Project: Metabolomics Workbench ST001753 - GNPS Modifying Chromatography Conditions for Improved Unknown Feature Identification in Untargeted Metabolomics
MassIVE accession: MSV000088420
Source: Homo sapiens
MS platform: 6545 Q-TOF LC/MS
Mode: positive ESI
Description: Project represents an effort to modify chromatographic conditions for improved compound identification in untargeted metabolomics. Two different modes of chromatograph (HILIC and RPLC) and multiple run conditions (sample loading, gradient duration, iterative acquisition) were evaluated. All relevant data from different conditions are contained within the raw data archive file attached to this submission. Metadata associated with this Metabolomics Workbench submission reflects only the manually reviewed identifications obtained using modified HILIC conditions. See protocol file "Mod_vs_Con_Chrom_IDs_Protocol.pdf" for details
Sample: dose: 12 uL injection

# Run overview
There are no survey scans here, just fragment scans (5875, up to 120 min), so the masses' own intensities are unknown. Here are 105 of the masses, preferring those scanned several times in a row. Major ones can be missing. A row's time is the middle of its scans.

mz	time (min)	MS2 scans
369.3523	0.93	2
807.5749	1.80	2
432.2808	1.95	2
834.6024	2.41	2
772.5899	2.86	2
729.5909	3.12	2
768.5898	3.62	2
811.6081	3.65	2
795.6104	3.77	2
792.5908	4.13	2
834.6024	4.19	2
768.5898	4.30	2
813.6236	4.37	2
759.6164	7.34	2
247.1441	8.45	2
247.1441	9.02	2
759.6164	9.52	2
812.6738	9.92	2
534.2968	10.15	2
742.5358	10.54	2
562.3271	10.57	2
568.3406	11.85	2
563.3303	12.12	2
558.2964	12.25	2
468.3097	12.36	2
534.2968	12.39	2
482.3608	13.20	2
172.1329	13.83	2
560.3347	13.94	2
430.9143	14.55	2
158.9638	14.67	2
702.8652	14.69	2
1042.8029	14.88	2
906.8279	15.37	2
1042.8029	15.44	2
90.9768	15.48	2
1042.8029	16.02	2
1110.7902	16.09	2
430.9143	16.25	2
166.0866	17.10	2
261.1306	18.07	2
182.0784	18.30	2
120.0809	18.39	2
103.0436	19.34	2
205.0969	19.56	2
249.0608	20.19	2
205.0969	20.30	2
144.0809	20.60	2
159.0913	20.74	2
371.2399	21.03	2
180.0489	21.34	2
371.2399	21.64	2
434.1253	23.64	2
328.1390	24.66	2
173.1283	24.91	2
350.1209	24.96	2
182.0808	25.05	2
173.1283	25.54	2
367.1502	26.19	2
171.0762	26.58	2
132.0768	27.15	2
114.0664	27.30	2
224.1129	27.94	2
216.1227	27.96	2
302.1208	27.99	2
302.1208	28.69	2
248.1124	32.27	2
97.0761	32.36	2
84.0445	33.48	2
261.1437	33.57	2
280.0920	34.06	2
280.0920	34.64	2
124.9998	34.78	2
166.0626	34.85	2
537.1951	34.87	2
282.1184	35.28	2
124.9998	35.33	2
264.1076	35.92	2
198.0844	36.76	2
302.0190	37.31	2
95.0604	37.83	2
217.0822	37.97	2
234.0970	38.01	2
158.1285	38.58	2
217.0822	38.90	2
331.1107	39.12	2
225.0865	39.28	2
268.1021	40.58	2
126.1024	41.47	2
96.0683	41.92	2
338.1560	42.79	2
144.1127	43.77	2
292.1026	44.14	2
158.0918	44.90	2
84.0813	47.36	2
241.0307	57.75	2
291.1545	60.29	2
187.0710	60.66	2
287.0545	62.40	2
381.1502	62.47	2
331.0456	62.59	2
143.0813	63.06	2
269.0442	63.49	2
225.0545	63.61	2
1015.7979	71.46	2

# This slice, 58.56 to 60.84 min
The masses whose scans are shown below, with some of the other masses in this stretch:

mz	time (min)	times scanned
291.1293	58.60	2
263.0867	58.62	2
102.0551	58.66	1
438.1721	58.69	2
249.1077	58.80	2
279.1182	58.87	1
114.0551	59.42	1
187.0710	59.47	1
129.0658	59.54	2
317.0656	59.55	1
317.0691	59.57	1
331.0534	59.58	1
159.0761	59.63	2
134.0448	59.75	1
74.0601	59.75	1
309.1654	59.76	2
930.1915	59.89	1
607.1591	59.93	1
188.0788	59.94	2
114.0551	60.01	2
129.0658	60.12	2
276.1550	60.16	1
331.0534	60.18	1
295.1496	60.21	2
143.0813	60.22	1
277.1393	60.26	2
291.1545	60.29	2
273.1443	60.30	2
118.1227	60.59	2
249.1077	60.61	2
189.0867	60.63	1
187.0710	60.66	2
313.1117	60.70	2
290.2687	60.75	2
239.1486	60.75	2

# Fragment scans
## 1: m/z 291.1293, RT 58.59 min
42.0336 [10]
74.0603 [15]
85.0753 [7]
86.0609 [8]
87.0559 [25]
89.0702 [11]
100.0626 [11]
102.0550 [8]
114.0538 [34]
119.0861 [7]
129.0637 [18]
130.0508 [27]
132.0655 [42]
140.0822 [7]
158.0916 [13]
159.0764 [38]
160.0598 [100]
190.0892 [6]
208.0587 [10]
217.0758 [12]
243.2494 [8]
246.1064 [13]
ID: Tentatively NC(=O)CN(CCN(CC(=O)O)CC(=O)O)CC(N)=O or a related isomer (C10H18N4O6, [M+H]+). Likely class: Carboxylic acids and derivatives.
Structure candidates for C10H18N4O6 [M+H]+, most likely first:
  NC(=O)CN(CCN(CC(=O)O)CC(=O)O)CC(N)=O, p=50%
  NC(=O)CN(CCN(CC(N)=O)CC(=O)O)CC(=O)O, p=15%
  NC(=O)CN(CCN(CNC=O)CC(=O)O)COC=O, p=4%
  none of these, p=31%
Peak formulas, by exact mass:
  m/z 160.0598 C6H10NO4+ (C4H9N3O2 lost)
  m/z 159.0764 C6H11N2O3+ (C4H8N2O3 lost)
  m/z 158.0916 C6H12N3O2+ (C4H7NO4 lost)
  m/z 140.0822 C6H10N3O+ (C4H9NO5 lost)
  m/z 132.0655 C5H10NO3+ (C5H9N3O3 lost)
  m/z 102.0550 C4H8NO2+ (C6H11N3O4 lost)
  m/z 89.0702 C3H9N2O+
  m/z 87.0559 C3H7N2O+
  m/z 86.0609 C4H8NO+
  m/z 85.0753 C4H9N2+
  m/z 74.0603 C3H8NO+
  m/z 42.0336 C2H4N+

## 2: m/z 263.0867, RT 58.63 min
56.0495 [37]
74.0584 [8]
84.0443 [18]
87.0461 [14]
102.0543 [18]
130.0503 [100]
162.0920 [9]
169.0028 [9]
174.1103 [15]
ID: Ion C9H15N2O7+, likely [M+H]+ of C9H14N2O7; structure open. Likely class: Carboxylic acids and derivatives. A better scan would help confirm this.
Structure candidates for C9H14N2O7 [M+H]+, most likely first:
  O=CN(CCN(CC(=O)O)CC(=O)O)CC(=O)O (in silico), p=19%
  none of these, p=81%
Peak formulas, by exact mass:
  m/z 130.0503 C5H8NO3+ (C4H7NO4 lost)
  m/z 102.0543 C4H8NO2+ (C5H7NO5 lost)
  m/z 84.0443 C4H6NO+ (C5H9NO6 lost)
  m/z 56.0495 C3H6N+

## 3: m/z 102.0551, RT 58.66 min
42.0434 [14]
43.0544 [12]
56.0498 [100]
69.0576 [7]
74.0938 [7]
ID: The ion is C4H8NO2+. May be an in-source fragment.
Peak formulas, by exact mass:
  m/z 56.0498 C3H6N+ (CH2O2 lost)
  m/z 43.0544 C3H7+ (CHNO2 lost)

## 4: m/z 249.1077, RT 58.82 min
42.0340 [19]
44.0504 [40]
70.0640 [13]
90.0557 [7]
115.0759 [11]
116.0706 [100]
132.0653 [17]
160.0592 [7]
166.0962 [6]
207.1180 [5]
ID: Ion C9H17N2O6+, likely [M+H]+ of C9H16N2O6; structure open. Likely class: Carboxylic acids and derivatives.
Structure candidates for C9H16N2O6 [M+H]+, most likely first:
  2-[2-[bis(carboxymethyl)amino]ethyl-methylamino]acetic acid, CN(CCN(CC(=O)O)CC(=O)O)CC(=O)O, p=38%
  CC(NCCN(CC(=O)O)CC(=O)O)C(=O)O (in silico), p=3%
  none of these, p=59%
Peak formulas, by exact mass:
  m/z 132.0653 C5H10NO3+ (C4H7NO3 lost)
  m/z 116.0706 C5H10NO2+ (C4H7NO4 lost)
  m/z 115.0759 C6H11O2+ (C3H6N2O4 lost)
  m/z 90.0557 C3H8NO2+ (C6H9NO4 lost)
  m/z 44.0504 C2H6N+
  m/z 42.0340 C2H4N+

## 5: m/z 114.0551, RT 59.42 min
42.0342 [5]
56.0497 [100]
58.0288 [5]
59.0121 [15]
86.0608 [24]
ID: The ion is C5H8NO2+.
Peak formulas, by exact mass:
  m/z 86.0608 C4H8NO+ (CO lost)
  m/z 59.0121 C2H3O2+ (C3H5N lost)
  m/z 58.0288 C2H4NO+ (C3H4O lost)
  m/z 56.0497 C3H6N+ (C2H2O2 lost)
  m/z 42.0342 C2H4N+ (C3H4O2 lost)

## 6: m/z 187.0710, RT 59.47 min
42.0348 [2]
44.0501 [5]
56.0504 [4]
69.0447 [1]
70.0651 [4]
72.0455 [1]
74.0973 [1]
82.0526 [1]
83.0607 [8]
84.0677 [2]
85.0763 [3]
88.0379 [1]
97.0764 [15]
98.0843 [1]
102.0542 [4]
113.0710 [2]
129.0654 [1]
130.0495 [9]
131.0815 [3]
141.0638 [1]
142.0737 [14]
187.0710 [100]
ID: The ion is C7H11N2O4+. Likely class: Carboxylic acids and derivatives.
Peak formulas, by exact mass:
  m/z 187.0710 C7H11N2O4+ precursor
  m/z 131.0815 C5H11N2O2+ (C2O2 lost)
  m/z 130.0495 C5H8NO3+ (C2H3NO lost)
  m/z 129.0654 C5H9N2O2+ (C2H2O2 lost)
  m/z 113.0710 C5H9N2O+ (C2H2O3 lost)
  m/z 102.0542 C4H8NO2+ (C3H3NO2 lost)
  m/z 97.0764 C5H9N2+ (C2H2O4 lost)
  m/z 85.0763 C4H9N2+ (C3H2O4 lost)
  m/z 83.0607 C4H7N2+ (C3H4O4 lost)
  m/z 70.0651 C4H8N+ (C3H3NO4 lost)
  m/z 69.0447 C3H5N2+ (C4H6O4 lost)
  m/z 56.0504 C3H6N+ (C4H5NO4 lost)
  m/z 44.0501 C2H6N+ (C5H5NO4 lost)
  m/z 42.0348 C2H4N+ (C5H7NO4 lost)

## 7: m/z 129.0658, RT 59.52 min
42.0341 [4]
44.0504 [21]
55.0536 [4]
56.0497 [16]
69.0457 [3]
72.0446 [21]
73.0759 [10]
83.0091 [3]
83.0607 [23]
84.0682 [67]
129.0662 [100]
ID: Ion C5H9N2O2+, likely [M+H]+ of C5H8N2O2; structure open. Likely class: Carboxylic acids and derivatives.
Structure candidates for C5H8N2O2 [M+H]+, most likely first:
  2-(4,5-dihydroimidazol-1-yl)acetic acid, O=C(O)CN1C=NCC1 (in silico), p=13%
  1,2,3,6-tetrahydropyrazine-5-carboxylic acid, O=C(O)C1=NCCNC1, p=5%
  3-methyl-4,5-dihydroimidazole-4-carboxylic acid, CN1C=NCC1C(=O)O, p=4%
  1-methyl-4,5-dihydroimidazole-4-carboxylic acid, CN1C=NC(C(=O)O)C1, p=4%
  none of these, p=74%
Peak formulas, by exact mass:
  m/z 129.0662 C5H9N2O2+ precursor
  m/z 83.0607 C4H7N2+ (CH2O2 lost)
  m/z 73.0759 C3H9N2+ (C2O2 lost)
  m/z 72.0446 C3H6NO+ (C2H3NO lost)
  m/z 56.0497 C3H6N+ (C2H3NO2 lost)
  m/z 55.0536 C4H7+ (CH2N2O2 lost)
  m/z 42.0341 C2H4N+ (C3H5NO2 lost)

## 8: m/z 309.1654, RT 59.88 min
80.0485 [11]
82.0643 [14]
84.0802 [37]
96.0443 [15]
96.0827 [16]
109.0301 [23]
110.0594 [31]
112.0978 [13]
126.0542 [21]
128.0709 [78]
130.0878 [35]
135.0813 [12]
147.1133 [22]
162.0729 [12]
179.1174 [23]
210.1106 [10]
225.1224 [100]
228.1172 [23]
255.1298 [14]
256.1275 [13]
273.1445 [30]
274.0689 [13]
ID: Tentative: fructosyl-lysine (C12H24N2O7, [M+H]+), NC(CCCCNCC(=O)C(O)C(O)C(O)CO)C(=O)O, or a close isomer. Belongs to Carboxylic acids and derivatives.
Peak formulas, by exact mass:
  m/z 273.1445 C12H21N2O5+ (2 H2O lost)
  m/z 225.1224 C11H17N2O3+
  m/z 147.1133 C6H15N2O2+ (C6H10O5 lost)
  m/z 128.0709 C6H10NO2+ (C6H15NO5 lost)
  m/z 126.0542 C6H8NO2+
  m/z 110.0594 C6H8NO+
  m/z 96.0443 C5H6NO+
  m/z 84.0802 C5H10N+
  m/z 82.0643 C5H8N+
  m/z 80.0485 C5H6N+

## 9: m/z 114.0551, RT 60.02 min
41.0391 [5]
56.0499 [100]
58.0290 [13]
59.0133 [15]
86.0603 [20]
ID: The ion is C5H8NO2+.
Peak formulas, by exact mass:
  m/z 86.0603 C4H8NO+ (CO lost)
  m/z 59.0133 C2H3O2+ (C3H5N lost)
  m/z 58.0290 C2H4NO+ (C3H4O lost)
  m/z 56.0499 C3H6N+ (C2H2O2 lost)
  m/z 41.0391 C3H5+ (C2H3NO2 lost)

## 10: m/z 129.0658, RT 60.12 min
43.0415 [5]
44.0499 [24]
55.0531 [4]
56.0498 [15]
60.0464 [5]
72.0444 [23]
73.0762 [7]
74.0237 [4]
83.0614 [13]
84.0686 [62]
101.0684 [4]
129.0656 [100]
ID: Ion C5H9N2O2+, likely [M+H]+ of C5H8N2O2; structure open. Likely class: Carboxylic acids and derivatives.
Structure candidates for C5H8N2O2 [M+H]+, most likely first:
  2-(4,5-dihydroimidazol-1-yl)acetic acid, O=C(O)CN1C=NCC1 (in silico), p=13%
  1,2,3,6-tetrahydropyrazine-5-carboxylic acid, O=C(O)C1=NCCNC1, p=5%
  3-methyl-4,5-dihydroimidazole-4-carboxylic acid, CN1C=NCC1C(=O)O, p=4%
  1-methyl-4,5-dihydroimidazole-4-carboxylic acid, CN1C=NC(C(=O)O)C1, p=4%
  none of these, p=74%
Peak formulas, by exact mass:
  m/z 129.0656 C5H9N2O2+ precursor
  m/z 74.0237 C2H4NO2+ (C3H5N lost)
  m/z 73.0762 C3H9N2+ (C2O2 lost)
  m/z 72.0444 C3H6NO+ (C2H3NO lost)
  m/z 56.0498 C3H6N+ (C2H3NO2 lost)
  m/z 44.0499 C2H6N+ (C3H3NO2 lost)

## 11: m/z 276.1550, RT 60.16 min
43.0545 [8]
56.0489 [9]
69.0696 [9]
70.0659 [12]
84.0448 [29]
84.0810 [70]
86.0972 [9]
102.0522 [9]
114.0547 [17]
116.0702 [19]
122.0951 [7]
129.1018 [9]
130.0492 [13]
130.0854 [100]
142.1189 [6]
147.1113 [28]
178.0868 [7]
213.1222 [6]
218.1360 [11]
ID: [M+H]+ of C11H21N3O5; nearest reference NC(CCCCNC(=O)CCC(N)C(=O)O)C(=O)O, or a close isomer. Class: Carboxylic acids and derivatives.
Peak formulas, by exact mass:
  m/z 213.1222 C10H17N2O3+ (CH5NO2 lost)
  m/z 130.0854 C6H12NO2+ (C5H10N2O3 lost)
  m/z 130.0492 C5H8NO3+ (C6H14N2O2 lost)
  m/z 129.1018 C6H13N2O+ (C5H9NO4 lost)
  m/z 84.0810 C5H10N+ (C6H12N2O5 lost)
  m/z 84.0448 C4H6NO+ (C7H16N2O4 lost)
  m/z 70.0659 C4H8N+
  m/z 56.0489 C3H6N+

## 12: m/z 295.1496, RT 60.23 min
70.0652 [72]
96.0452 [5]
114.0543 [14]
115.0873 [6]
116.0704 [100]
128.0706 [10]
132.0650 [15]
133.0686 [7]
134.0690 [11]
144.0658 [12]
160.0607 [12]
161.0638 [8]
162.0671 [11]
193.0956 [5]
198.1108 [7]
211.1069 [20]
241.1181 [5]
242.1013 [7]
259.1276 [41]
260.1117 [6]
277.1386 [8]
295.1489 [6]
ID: Ion C11H23N2O7+, likely [M+H]+ of C11H22N2O7; structure open. Likely class: Carboxylic acids and derivatives.
Structure candidates for C11H22N2O7 [M+H]+, most likely first:
  NCCCC(NCC(=O)C(O)C(O)C(O)CO)C(=O)O, p=15%
  NC(CCCNCC(=O)C(O)C(O)C(O)CO)C(=O)O (in silico), p=12%
  NC(CCCNCC1(O)OCC(O)C(O)C1O)C(=O)O, p=4%
  none of these, p=69%
Peak formulas, by exact mass:
  m/z 295.1489 C11H23N2O7+ precursor
  m/z 277.1386 C11H21N2O6+ (H2O lost)
  m/z 260.1117 C11H18NO6+ (H2O + NH3 lost)
  m/z 259.1276 C11H19N2O5+ (2 H2O lost)
  m/z 242.1013 C11H16NO5+ (2 H2O + NH3 lost)
  m/z 241.1181 C11H17N2O4+ (3 H2O lost)
  m/z 211.1069 C10H15N2O3+
  m/z 162.0671 C10H10O2+•
  m/z 160.0607 C6H10NO4+ (C5H13NO3 lost)
  m/z 144.0658 C6H10NO3+ (C5H13NO4 lost)
  m/z 132.0650 C5H10NO3+ (C6H13NO4 lost)
  m/z 128.0706 C6H10NO2+ (C5H13NO5 lost)
  m/z 116.0704 C5H10NO2+ (C6H13NO5 lost)
  m/z 115.0873 C5H11N2O+ (C6H12O6 lost)
  m/z 114.0543 C5H8NO2+ (C6H15NO5 lost)
  m/z 96.0452 C5H6NO+
  m/z 70.0652 C4H8N+

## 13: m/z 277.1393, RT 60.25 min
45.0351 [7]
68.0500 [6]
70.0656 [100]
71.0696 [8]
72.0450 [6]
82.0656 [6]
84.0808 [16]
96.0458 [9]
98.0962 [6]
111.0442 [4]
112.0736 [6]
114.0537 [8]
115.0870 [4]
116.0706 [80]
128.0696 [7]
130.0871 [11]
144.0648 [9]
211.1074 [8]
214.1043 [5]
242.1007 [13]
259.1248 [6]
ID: Comes out with scan 12, and the two masses fit one molecule, C11H22N2O7, as [M+H]+ there and [M+H-H2O]+ here. So this ion is probably C11H21N2O6+.
Structure candidates for C11H22N2O7 [M+H-H2O]+, most likely first:
  NC(CCCNCC(=O)C(O)C(O)C(O)CO)C(=O)O (in silico), p=13%
  NC(CCCNCC1(O)OCC(O)C(O)C1O)C(=O)O, p=9%
  NC(CCCNCC1(O)OC(CO)C(O)C1O)C(=O)O (in silico), p=4%
  NCCCC(NCC(=O)C(O)C(O)C(O)CO)C(=O)O, p=4%
  none of these, p=70%
Peak formulas, by exact mass:
  m/z 211.1074 C10H15N2O3+
  m/z 144.0648 C6H10NO3+ (C5H11NO3 lost)
  m/z 130.0871 C6H12NO2+ (C5H9NO4 lost)
  m/z 128.0696 C6H10NO2+ (C5H11NO4 lost)
  m/z 116.0706 C5H10NO2+ (C6H11NO4 lost)
  m/z 115.0870 C5H11N2O+ (C6H10O5 lost)
  m/z 111.0442 C6H7O2+ (C5H14N2O4 lost)
  m/z 98.0962 C6H12N+ (C5H9NO6 lost)
  m/z 84.0808 C5H10N+ (C6H11NO6 lost)
  m/z 82.0656 C5H8N+ (C6H13NO6 lost)
  m/z 72.0450 C3H6NO+
  m/z 70.0656 C4H8N+
  m/z 68.0500 C4H6N+

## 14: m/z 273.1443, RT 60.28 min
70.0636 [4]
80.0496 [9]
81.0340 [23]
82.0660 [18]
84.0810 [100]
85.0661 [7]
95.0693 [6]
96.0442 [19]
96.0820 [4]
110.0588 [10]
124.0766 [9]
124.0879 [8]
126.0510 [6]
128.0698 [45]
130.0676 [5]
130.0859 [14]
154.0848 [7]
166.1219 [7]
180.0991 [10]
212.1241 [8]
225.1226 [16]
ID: The ion is C12H21N2O5+. Likely class: Carboxylic acids and derivatives.
Peak formulas, by exact mass:
  m/z 225.1226 C11H17N2O3+ (CH4O2 lost)
  m/z 166.1219 C10H16NO+ (C2H5NO4 lost)
  m/z 130.0859 C6H12NO2+ (C6H9NO3 lost)
  m/z 128.0698 C6H10NO2+ (C6H11NO3 lost)
  m/z 96.0442 C5H6NO+ (C7H15NO4 lost)
  m/z 84.0810 C5H10N+ (C7H11NO5 lost)
  m/z 82.0660 C5H8N+ (C7H13NO5 lost)
  m/z 81.0340 C5H5O+ (C7H16N2O4 lost)
  m/z 80.0496 C5H6N+ (C7H15NO5 lost)

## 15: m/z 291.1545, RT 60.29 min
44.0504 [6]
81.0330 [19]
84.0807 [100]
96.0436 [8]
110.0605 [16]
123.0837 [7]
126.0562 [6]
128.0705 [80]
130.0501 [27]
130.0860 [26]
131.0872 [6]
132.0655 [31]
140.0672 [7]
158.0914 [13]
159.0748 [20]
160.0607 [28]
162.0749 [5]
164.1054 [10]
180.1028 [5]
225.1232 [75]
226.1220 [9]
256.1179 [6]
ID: The ion is C12H23N2O6+.
Peak formulas, by exact mass:
  m/z 256.1179 C12H18NO5+ (H2O + NH3 lost)
  m/z 225.1232 C11H17N2O3+
  m/z 162.0749 C6H12NO4+ (C6H11NO2 lost)
  m/z 160.0607 C6H10NO4+ (C6H13NO2 lost)
  m/z 132.0655 C5H10NO3+ (C7H13NO3 lost)
  m/z 130.0860 C6H12NO2+ (C6H11NO4 lost)
  m/z 130.0501 C5H8NO3+ (C7H15NO3 lost)
  m/z 128.0705 C6H10NO2+ (C6H13NO4 lost)
  m/z 110.0605 C6H8NO+ (C6H15NO5 lost)
  m/z 96.0436 C5H6NO+ (C7H17NO5 lost)
  m/z 84.0807 C5H10N+
  m/z 81.0330 C5H5O+

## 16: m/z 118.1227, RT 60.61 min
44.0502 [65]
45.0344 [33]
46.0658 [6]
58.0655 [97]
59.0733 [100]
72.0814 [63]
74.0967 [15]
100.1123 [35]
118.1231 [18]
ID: [M+H]+ of C6H15NO, probably N,N-Diethylethanolamine, CCN(CC)CCO. Likely class: Organonitrogen compounds.
Structure candidates for C6H15NO [M+H]+, most likely first:
  N,N-Diethylethanolamine, CCN(CC)CCO, p=80%
  none of these, p=20%
Peak formulas, by exact mass:
  m/z 118.1231 C6H16NO+ precursor
  m/z 100.1123 C6H14N+ (H2O lost)
  m/z 74.0967 C4H12N+ (C2H4O lost)
  m/z 72.0814 C4H10N+ (C2H6O lost)
  m/z 58.0655 C3H8N+ (C3H8O lost)
  m/z 46.0658 C2H8N+ (C4H8O lost)
  m/z 45.0344 C2H5O+ (C4H11N lost)
  m/z 44.0502 C2H6N+ (C4H10O lost)

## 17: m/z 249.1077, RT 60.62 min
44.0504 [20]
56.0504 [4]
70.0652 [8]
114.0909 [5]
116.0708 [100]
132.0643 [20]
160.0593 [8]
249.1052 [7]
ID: [M+H]+ of C9H16N2O6; best candidate, uncertain: 2-[2-[bis(carboxymethyl)amino]ethyl-methylamino]acetic acid, CN(CCN(CC(=O)O)CC(=O)O)CC(=O)O. Likely class: Carboxylic acids and derivatives. A better scan would help confirm this.
Structure candidates for C9H16N2O6 [M+H]+, most likely first:
  2-[2-[bis(carboxymethyl)amino]ethyl-methylamino]acetic acid, CN(CCN(CC(=O)O)CC(=O)O)CC(=O)O, p=61%
  none of these, p=39%
Peak formulas, by exact mass:
  m/z 249.1052 C9H17N2O6+ precursor
  m/z 160.0593 C6H10NO4+ (C3H7NO2 lost)
  m/z 116.0708 C5H10NO2+ (C4H7NO4 lost)
  m/z 114.0909 C6H12NO+ (C3H5NO5 lost)
  m/z 70.0652 C4H8N+ (C5H9NO6 lost)
  m/z 56.0504 C3H6N+ (C6H11NO6 lost)
  m/z 44.0504 C2H6N+

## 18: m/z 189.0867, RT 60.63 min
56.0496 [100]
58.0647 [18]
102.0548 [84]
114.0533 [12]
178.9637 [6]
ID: Ion C7H13N2O4+, likely [M+H]+ of C7H12N2O4; structure open. Likely class: Carboxylic acids and derivatives.
Structure candidates for C7H12N2O4 [M+H]+, most likely first:
  2-[3-(carboxymethyl)imidazolidin-1-yl]acetic acid, O=C(O)CN1CCN(CC(=O)O)C1, p=15%
  none of these, p=85%
Peak formulas, by exact mass:
  m/z 102.0548 C4H8NO2+ (C3H5NO2 lost)
  m/z 58.0647 C3H8N+ (C4H5NO4 lost)
  m/z 56.0496 C3H6N+ (C4H7NO4 lost)

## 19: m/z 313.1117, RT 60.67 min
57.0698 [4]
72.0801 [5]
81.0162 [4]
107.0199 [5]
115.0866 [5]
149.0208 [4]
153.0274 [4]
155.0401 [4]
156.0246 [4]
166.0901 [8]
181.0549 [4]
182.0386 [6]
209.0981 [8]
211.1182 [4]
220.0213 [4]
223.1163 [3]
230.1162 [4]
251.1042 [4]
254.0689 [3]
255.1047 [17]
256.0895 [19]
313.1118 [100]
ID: Ion formula probably C10H18N4NaO6+.

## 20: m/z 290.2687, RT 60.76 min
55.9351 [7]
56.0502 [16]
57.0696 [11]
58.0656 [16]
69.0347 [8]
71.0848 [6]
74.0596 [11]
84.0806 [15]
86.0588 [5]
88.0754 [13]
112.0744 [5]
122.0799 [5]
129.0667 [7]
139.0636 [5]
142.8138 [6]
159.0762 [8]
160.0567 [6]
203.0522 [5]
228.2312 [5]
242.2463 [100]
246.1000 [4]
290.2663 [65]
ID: Formula candidates: C16H36NO3+, score 0.87. Assuming C16H36NO3+: assigned ions: 242.2463 C15H32NO+, 228.2312 C14H30NO+, 88.0754 C4H10NO+, 84.0806 C5H10N+, 74.0596 C3H8NO+, 71.0848 C5H11+, 58.0656 C3H8N+, 57.0696 C4H9+, 56.0502 C3H6N+. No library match.

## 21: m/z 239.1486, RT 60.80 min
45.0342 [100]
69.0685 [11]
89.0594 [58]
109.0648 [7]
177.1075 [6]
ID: [M+H]+ of C10H22O6, probably pentaethylene glycol, OCCOCCOCCOCCOCCO. Likely class: Organooxygen compounds.
Structure candidates for C10H22O6 [M+H]+, most likely first:
  pentaethylene glycol, OCCOCCOCCOCCOCCO, p=77%
  none of these, p=23%
Peak formulas, by exact mass:
  m/z 109.0648 C7H9O+
  m/z 89.0594 C4H9O2+ (piece *CCOCCO)
  m/z 45.0342 C2H5O+ (C8H18O5 lost)

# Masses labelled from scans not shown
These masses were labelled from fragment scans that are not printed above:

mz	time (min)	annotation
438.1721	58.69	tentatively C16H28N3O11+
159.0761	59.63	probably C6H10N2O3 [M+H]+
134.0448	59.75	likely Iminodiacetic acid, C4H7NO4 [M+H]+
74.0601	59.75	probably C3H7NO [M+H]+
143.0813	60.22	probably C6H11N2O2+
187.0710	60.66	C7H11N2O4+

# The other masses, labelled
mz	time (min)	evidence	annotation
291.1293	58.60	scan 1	tentatively NC(=O)CN(CCN(CC(=O)O)CC(=O)O)CC(N)=O or an isomer, C10H18N4O6 [M+H]+
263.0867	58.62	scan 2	probably C9H14N2O7 [M+H]+
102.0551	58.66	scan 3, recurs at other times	C4H8NO2+ (perhaps background, or a peak's tail)
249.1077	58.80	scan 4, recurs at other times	probably C9H16N2O6 [M+H]+ (perhaps background, or a peak's tail)
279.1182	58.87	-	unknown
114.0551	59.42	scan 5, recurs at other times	C5H8NO2+ (perhaps background, or a peak's tail)
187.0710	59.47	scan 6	C7H11N2O4+
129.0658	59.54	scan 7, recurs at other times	probably C5H8N2O2 [M+H]+ (perhaps background, or a peak's tail)
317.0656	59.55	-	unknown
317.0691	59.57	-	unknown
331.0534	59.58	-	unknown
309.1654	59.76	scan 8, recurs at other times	tentatively fructosyl-lysine or an isomer, C12H24N2O7 [M+H]+ (perhaps background, or a peak's tail)
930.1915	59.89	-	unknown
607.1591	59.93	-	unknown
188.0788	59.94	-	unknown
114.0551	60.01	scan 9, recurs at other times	C5H8NO2+ (perhaps background, or a peak's tail)
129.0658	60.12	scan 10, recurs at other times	probably C5H8N2O2 [M+H]+ (perhaps background, or a peak's tail)
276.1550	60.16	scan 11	tentatively NC(CCCCNC(=O)CCC(N)C(=O)O)C(=O)O or an isomer, C11H21N3O5 [M+H]+
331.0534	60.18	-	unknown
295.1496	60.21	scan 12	probably C11H22N2O7 [M+H]+
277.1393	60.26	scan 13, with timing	probably [M+H-H2O]+ of the molecule that gives 295.1496 (C11H22N2O7)
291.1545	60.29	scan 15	C12H23N2O6+
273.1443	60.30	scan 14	C12H21N2O5+
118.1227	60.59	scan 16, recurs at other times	likely N,N-Diethylethanolamine, C6H15NO [M+H]+, usually a lab contaminant (perhaps background, or a peak's tail)
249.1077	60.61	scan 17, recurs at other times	tentatively 2-[2-[bis(carboxymethyl)amino]ethyl-methylamino]acetic acid, C9H16N2O6 [M+H]+, usually a lab contaminant (perhaps background, or a peak's tail)
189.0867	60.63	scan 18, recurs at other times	probably C7H12N2O4 [M+H]+ (perhaps background, or a peak's tail)
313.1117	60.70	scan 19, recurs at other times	tentatively C10H18N4NaO6+ (perhaps background, or a peak's tail)
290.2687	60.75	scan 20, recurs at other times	unknown (perhaps background, or a peak's tail)
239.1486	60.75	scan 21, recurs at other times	likely pentaethylene glycol, C10H22O6 [M+H]+, usually a lab contaminant (perhaps background, or a peak's tail)

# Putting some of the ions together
- At 60.21 min, 2 masses probably come from one molecule, C11H22N2O7: 295.1496 [M+H]+ and 277.1393 [M+H-H2O]+.